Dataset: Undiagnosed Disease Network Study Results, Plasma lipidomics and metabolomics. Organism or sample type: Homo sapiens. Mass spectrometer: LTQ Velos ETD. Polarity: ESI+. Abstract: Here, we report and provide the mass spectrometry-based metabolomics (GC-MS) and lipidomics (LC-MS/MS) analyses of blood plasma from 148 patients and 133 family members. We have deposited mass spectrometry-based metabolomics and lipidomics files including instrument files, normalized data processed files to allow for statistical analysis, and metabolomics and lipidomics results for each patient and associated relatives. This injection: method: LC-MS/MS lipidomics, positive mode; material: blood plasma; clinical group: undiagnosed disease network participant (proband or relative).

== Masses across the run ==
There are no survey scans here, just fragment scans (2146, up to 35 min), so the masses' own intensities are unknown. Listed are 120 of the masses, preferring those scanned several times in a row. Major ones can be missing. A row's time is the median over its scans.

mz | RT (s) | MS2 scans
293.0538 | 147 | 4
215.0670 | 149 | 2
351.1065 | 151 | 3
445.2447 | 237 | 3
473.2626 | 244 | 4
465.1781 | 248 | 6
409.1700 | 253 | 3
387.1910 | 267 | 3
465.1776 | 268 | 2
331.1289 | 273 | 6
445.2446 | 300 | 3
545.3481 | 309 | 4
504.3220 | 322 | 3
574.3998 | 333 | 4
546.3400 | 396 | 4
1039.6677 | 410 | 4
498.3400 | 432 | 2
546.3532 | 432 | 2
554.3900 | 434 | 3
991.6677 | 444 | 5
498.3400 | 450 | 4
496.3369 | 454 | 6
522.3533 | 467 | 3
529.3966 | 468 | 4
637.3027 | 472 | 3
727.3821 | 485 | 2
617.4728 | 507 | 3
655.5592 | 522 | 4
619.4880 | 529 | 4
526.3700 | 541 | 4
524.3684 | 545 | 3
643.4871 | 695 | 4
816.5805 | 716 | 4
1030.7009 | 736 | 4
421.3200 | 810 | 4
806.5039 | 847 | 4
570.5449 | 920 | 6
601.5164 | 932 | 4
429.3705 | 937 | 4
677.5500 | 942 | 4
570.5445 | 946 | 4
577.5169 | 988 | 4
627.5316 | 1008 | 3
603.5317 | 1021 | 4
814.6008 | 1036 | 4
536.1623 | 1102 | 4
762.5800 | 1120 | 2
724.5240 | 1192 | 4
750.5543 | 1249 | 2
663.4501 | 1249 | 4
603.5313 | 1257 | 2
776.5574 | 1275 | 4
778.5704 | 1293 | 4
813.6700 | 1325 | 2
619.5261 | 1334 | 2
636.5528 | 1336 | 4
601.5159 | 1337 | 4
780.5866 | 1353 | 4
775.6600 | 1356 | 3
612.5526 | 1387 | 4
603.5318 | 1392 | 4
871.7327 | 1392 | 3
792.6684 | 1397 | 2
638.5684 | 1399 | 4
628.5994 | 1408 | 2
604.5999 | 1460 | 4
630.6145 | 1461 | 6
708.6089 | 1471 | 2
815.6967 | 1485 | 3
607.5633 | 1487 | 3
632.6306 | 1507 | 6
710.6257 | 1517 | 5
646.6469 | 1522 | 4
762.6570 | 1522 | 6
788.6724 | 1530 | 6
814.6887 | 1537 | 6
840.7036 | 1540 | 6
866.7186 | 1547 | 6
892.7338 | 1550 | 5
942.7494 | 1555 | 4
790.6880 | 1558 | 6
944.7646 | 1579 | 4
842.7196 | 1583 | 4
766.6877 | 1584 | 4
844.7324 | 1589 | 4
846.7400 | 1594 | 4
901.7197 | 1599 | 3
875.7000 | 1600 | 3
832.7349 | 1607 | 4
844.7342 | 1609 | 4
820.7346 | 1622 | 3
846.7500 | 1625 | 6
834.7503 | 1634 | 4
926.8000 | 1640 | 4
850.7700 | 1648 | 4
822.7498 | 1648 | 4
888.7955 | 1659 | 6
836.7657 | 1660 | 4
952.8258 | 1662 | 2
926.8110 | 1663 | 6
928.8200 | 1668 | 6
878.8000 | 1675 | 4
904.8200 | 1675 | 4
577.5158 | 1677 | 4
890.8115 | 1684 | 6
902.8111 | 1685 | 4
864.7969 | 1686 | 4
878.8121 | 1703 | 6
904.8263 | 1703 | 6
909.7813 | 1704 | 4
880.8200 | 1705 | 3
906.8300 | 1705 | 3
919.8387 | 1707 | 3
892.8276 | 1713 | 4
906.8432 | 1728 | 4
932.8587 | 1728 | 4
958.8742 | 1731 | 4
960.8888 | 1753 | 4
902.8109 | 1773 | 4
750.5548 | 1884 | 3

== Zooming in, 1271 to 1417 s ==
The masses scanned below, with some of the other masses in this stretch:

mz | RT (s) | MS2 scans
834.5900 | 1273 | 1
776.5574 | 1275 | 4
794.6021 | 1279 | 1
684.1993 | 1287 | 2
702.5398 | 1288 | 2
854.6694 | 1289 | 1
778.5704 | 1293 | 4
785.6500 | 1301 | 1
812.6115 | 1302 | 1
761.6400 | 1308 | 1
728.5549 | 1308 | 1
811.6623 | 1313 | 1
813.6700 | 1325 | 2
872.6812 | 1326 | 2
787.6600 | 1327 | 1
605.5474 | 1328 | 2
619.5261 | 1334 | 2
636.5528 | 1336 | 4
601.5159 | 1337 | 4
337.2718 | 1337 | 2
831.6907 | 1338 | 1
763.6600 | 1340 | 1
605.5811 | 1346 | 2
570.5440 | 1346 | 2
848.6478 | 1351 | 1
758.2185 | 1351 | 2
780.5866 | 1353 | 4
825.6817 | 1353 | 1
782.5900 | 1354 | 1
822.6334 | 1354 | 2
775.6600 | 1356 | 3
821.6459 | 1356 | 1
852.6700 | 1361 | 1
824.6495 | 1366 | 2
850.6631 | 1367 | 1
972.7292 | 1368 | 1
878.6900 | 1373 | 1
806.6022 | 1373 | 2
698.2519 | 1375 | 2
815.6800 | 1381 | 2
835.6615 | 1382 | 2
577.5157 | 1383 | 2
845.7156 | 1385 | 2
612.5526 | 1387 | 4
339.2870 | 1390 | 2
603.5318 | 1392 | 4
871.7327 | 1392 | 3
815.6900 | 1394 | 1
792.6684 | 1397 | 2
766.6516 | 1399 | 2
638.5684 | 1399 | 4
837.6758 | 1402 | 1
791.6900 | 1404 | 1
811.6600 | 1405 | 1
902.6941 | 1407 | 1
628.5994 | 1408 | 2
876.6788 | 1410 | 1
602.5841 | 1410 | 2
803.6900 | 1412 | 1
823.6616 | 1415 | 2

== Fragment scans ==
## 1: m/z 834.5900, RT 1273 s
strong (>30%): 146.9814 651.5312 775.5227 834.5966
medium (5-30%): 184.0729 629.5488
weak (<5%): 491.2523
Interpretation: Tentative composition C46H86NNaO8P+. (p = 0.59).
Peak formulas, by exact mass: 834.5966 C46H86NNaO8P+ precursor | 775.5227 C43H77NaO8P+ (C3H9N lost) | 146.9814 C2H5NaO4P+

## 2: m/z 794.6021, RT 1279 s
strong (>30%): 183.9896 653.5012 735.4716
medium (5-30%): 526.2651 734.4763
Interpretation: Tentative composition C46H85NO7P+. A better scan would help confirm this. Some main peaks are unassigned, so the spectrum may be mixed.

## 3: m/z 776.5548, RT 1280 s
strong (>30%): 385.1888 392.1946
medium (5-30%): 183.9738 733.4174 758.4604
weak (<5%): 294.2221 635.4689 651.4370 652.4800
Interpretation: Composition C45H79NO7P+; not identified further. A better scan would help confirm this. (p = 0.98)

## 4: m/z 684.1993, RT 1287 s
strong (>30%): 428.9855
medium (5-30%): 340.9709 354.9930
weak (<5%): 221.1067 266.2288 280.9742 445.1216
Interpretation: Reads as siloxane background ion. A better scan would help confirm this. (p = 0.93)

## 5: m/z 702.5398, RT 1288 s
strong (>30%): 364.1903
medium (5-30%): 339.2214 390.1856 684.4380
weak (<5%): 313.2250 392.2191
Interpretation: Composition C39H77NO7P+; not identified further. A better scan would help confirm this.

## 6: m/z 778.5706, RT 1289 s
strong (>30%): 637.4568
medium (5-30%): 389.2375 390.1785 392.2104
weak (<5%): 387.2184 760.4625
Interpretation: A weak lead: PE 40:4, C45H82NO8P, [M+H-H2O]+. (p = 0.60).
Peak formulas, by exact mass: 637.4568 C37H66O6P+ (C8H15NO lost) | 392.2104 C22H33O4P+• | 390.1785 C18H31O7P+•

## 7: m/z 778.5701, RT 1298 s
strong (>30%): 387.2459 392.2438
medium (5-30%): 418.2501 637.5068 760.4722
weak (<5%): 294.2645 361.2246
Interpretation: Composition C45H81NO7P+; not identified further. A better scan would help confirm this.

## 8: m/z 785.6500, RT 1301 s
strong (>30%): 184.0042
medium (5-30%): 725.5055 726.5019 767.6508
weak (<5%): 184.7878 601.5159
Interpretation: Tentative composition C45H90N2O6P+.

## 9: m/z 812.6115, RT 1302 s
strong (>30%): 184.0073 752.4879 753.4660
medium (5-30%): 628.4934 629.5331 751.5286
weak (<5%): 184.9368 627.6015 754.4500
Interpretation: Tentative composition C46H87NO8P+. Some main peaks are unassigned, so the spectrum may be mixed.

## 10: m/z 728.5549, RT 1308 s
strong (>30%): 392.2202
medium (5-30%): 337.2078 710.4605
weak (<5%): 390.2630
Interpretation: Composition C41H79NO7P+; not identified further. A better scan would help confirm this.

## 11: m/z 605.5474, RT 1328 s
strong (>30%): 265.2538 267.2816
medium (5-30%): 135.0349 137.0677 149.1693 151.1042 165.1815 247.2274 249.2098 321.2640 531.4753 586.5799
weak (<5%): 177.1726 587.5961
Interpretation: Tentative composition C39H73O4+.

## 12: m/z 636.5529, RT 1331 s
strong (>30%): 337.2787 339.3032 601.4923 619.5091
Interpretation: Composition C39H74NO5+; not identified further. Some main peaks are unassigned, so the spectrum may be mixed.

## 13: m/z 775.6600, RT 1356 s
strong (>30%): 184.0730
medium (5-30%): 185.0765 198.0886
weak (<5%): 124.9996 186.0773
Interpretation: Lipid: SM 39:0;O2 (C44H91N2O6P, [M+H]+).
Peak formulas, by exact mass: 198.0886 C6H17NO4P+ | 184.0730 C5H15NO4P+

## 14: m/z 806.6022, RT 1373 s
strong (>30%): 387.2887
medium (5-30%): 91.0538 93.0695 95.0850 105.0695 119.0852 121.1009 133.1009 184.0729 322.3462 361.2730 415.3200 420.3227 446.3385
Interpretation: Composition C47H85NO7P+; not identified further. (p = 0.99). Likely class: Glycerophospholipids.
Peak formulas, by exact mass: 446.3385 C24H49NO4P+ | 420.3227 C22H47NO4P+ | 415.3200 C27H43O3+ | 387.2887 C25H39O3+ | 361.2730 C23H37O3+ | 322.3462 C22H44N+ | 184.0729 C5H15NO4P+ | 133.1009 C10H13+ | 121.1009 C9H13+ | 119.0852 C9H11+ | 105.0695 C8H9+ | 95.0850 C7H11+ | 93.0695 C7H9+ | 91.0538 C7H7+

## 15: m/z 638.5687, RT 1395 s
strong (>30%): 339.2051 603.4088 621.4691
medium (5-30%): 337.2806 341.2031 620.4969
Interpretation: Tentative composition C39H76NO5+. A better scan would help confirm this. Some main peaks are unassigned, so the spectrum may be mixed.

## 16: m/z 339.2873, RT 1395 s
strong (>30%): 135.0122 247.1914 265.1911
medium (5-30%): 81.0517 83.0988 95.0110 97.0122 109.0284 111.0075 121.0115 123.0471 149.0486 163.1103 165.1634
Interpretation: Tentative composition C21H39O3+. A better scan would help confirm this. Some main peaks are unassigned, so the spectrum may be mixed.

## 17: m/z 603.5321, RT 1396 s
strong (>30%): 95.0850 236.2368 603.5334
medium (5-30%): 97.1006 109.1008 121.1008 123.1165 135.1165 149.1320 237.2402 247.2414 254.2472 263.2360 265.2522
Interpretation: Composition C39H71O4+; not identified further. (p = 0.94).
Peak formulas, by exact mass: 603.5334 C39H71O4+ precursor | 265.2522 C18H33O+ | 263.2360 C18H31O+ | 247.2414 C18H31+ | 149.1320 C11H17+ | 135.1165 C10H15+ | 123.1165 C9H15+ | 121.1008 C9H13+ | 109.1008 C8H13+ | 97.1006 C7H13+ | 95.0850 C7H11+

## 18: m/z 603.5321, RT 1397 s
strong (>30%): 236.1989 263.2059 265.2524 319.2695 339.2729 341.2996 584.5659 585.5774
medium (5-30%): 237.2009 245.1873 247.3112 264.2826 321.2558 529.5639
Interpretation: Composition C39H71O4+; not identified further. A better scan would help confirm this. Some main peaks are unassigned, so the spectrum may be mixed.

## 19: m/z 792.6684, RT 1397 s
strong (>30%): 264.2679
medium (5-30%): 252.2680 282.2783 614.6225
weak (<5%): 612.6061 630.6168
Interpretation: Likely the lipid HexCer 42:2;O2 (C48H91NO8, [M+H-H2O]+). (p = 0.82).
Peak formulas, by exact mass: 614.6225 C42H80NO+ (C6H10O6 lost) | 282.2783 C18H36NO+ | 264.2679 C18H34N+ | 252.2680 C17H34N+

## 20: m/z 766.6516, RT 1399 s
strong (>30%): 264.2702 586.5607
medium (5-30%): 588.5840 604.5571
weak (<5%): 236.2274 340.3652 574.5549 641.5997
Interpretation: Tentative composition C46H88NO7+.

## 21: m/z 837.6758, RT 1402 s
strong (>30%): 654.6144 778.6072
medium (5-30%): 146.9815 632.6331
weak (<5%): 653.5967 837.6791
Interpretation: Likely the lipid SM 42:1;O2 (C47H95N2O6P, [M+Na]+). (p = 0.83).
Peak formulas, by exact mass: 837.6791 C47H95N2NaO6P+ precursor | 778.6072 C44H86NNaO6P+ (C3H9N lost) | 632.6331 C42H82NO2+ | 146.9815 C2H5NaO4P+

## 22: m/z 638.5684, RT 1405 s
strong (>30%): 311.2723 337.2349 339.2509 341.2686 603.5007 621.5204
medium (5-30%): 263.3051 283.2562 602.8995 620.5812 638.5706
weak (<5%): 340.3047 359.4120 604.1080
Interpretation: Tentative composition C39H76NO5+.
Peak formulas, by exact mass: 638.5706 C39H76NO5+ precursor | 341.2686 C20H37O4+ | 339.2509 C20H35O4+ | 337.2349 C20H33O4+ | 311.2723 C23H35+

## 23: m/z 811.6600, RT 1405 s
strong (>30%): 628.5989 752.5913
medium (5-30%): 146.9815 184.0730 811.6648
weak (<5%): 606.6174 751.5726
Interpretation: Likely the lipid SM 40:0;O2 (C45H93N2O6P, [M+Na]+). (p = 0.77).
Peak formulas, by exact mass: 811.6648 C45H93N2NaO6P+ precursor | 752.5913 C42H84NNaO6P+ (C3H9N lost) | 146.9815 C2H5NaO4P+

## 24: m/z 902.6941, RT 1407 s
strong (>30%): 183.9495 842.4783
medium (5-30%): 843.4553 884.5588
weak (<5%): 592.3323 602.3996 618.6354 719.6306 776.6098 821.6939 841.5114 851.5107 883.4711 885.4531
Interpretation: Tentative composition C54H97NO7P+. A better scan would help confirm this. Some main peaks are unassigned, so the spectrum may be mixed.

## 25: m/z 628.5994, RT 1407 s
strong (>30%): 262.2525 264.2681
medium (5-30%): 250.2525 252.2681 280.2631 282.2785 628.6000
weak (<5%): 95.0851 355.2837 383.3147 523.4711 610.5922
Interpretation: Composition C42H78NO2+; not identified further. (p = 0.99).
Peak formulas, by exact mass: 628.6000 C42H78NO2+ precursor | 282.2785 C18H36NO+ | 280.2631 C18H34NO+ | 264.2681 C18H34N+ | 262.2525 C18H32N+ | 252.2681 C17H34N+ | 250.2525 C17H32N+

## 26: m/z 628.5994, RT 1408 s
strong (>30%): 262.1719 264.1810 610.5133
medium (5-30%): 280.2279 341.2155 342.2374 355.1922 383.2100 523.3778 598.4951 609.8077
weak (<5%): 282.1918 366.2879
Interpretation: Composition C42H78NO2+; not identified further. A better scan would help confirm this. Some main peaks are unassigned, so the spectrum may be mixed.

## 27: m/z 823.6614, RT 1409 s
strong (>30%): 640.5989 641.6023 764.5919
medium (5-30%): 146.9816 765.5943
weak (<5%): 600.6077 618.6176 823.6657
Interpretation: C46H93N2NaO6P+; most likely C46H93N2O6P as [M+Na]+. No structure assigned. (p = 0.90).
Peak formulas, by exact mass: 823.6657 C46H93N2NaO6P+ precursor | 764.5919 C43H84NNaO6P+ (C3H9N lost) | 146.9816 C2H5NaO4P+

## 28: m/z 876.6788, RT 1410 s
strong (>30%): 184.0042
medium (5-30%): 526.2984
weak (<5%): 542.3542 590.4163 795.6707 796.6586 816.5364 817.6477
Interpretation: Tentative composition C52H95NO7P+. A better scan would help confirm this.

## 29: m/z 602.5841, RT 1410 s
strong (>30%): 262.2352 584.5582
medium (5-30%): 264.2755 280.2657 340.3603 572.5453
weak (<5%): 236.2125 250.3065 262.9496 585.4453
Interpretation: Composition C40H76NO2+; not identified further. A better scan would help confirm this.

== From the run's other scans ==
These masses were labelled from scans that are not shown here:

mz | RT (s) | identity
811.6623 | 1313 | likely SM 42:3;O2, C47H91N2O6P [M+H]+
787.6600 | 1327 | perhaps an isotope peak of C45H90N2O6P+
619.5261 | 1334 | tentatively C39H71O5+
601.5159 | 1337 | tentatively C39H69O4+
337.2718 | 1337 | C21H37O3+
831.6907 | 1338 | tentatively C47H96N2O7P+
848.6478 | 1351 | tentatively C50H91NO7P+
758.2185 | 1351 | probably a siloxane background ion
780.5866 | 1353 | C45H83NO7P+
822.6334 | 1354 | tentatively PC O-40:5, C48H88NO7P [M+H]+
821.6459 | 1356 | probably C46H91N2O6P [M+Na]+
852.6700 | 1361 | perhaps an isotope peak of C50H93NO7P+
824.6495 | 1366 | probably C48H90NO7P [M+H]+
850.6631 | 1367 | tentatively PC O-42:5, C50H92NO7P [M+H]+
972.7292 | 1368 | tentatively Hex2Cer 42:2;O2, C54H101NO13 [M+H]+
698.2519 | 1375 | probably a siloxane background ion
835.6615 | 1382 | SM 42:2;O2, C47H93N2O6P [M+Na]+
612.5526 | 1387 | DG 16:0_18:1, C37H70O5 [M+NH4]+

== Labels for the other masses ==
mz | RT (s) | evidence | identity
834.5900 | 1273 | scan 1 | tentatively C46H86NNaO8P+
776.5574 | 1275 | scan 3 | probably C45H79NO7P+
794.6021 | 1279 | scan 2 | tentatively C46H85NO7P+ (the spectrum may be mixed)
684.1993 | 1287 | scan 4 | probably a siloxane background ion
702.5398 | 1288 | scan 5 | probably C39H77NO7P+
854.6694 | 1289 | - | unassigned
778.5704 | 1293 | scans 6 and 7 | tentatively PE 40:4, C45H82NO8P [M+H-H2O]+
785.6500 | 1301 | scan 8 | tentatively C45H90N2O6P+
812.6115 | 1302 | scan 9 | tentatively C46H87NO8P+ (the spectrum may be mixed)
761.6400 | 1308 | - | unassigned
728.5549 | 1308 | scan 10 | probably C41H79NO7P+
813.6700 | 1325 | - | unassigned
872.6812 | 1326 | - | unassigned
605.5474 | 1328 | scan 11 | tentatively C39H73O4+
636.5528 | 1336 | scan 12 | probably C39H74NO5+ (the spectrum may be mixed)
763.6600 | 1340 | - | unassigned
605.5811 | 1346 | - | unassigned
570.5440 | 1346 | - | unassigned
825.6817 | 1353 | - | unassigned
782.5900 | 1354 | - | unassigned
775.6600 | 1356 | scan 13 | SM 39:0;O2, C44H91N2O6P [M+H]+
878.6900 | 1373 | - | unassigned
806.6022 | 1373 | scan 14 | C47H85NO7P+
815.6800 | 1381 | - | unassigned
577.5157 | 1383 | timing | probably [M+H-H2O]+ of the molecule that gives 612.5526 (DG 16:0_18:1)
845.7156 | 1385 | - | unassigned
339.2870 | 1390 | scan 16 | tentatively C21H39O3+ (the spectrum may be mixed)
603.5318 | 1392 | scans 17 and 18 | C39H71O4+
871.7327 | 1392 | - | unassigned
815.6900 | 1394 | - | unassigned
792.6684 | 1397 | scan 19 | likely HexCer 42:2;O2, C48H91NO8 [M+H-H2O]+
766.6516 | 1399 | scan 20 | tentatively C46H88NO7+
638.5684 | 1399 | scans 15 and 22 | tentatively C39H76NO5+ (the spectrum may be mixed)
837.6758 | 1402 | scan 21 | likely SM 42:1;O2, C47H95N2O6P [M+Na]+
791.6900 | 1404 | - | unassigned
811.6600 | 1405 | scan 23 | likely SM 40:0;O2, C45H93N2O6P [M+Na]+
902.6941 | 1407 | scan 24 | tentatively C54H97NO7P+ (the spectrum may be mixed)
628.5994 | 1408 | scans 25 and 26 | C42H78NO2+
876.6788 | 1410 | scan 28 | tentatively C52H95NO7P+
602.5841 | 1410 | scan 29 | probably C40H76NO2+
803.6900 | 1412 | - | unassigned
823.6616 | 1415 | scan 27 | probably C46H93N2O6P [M+Na]+

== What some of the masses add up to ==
- At 1387 s, 2 masses probably come from one molecule, DG 16:0_18:1 (C37H70O5): 612.5526 [M+NH4]+ and 577.5157 [M+H-H2O]+.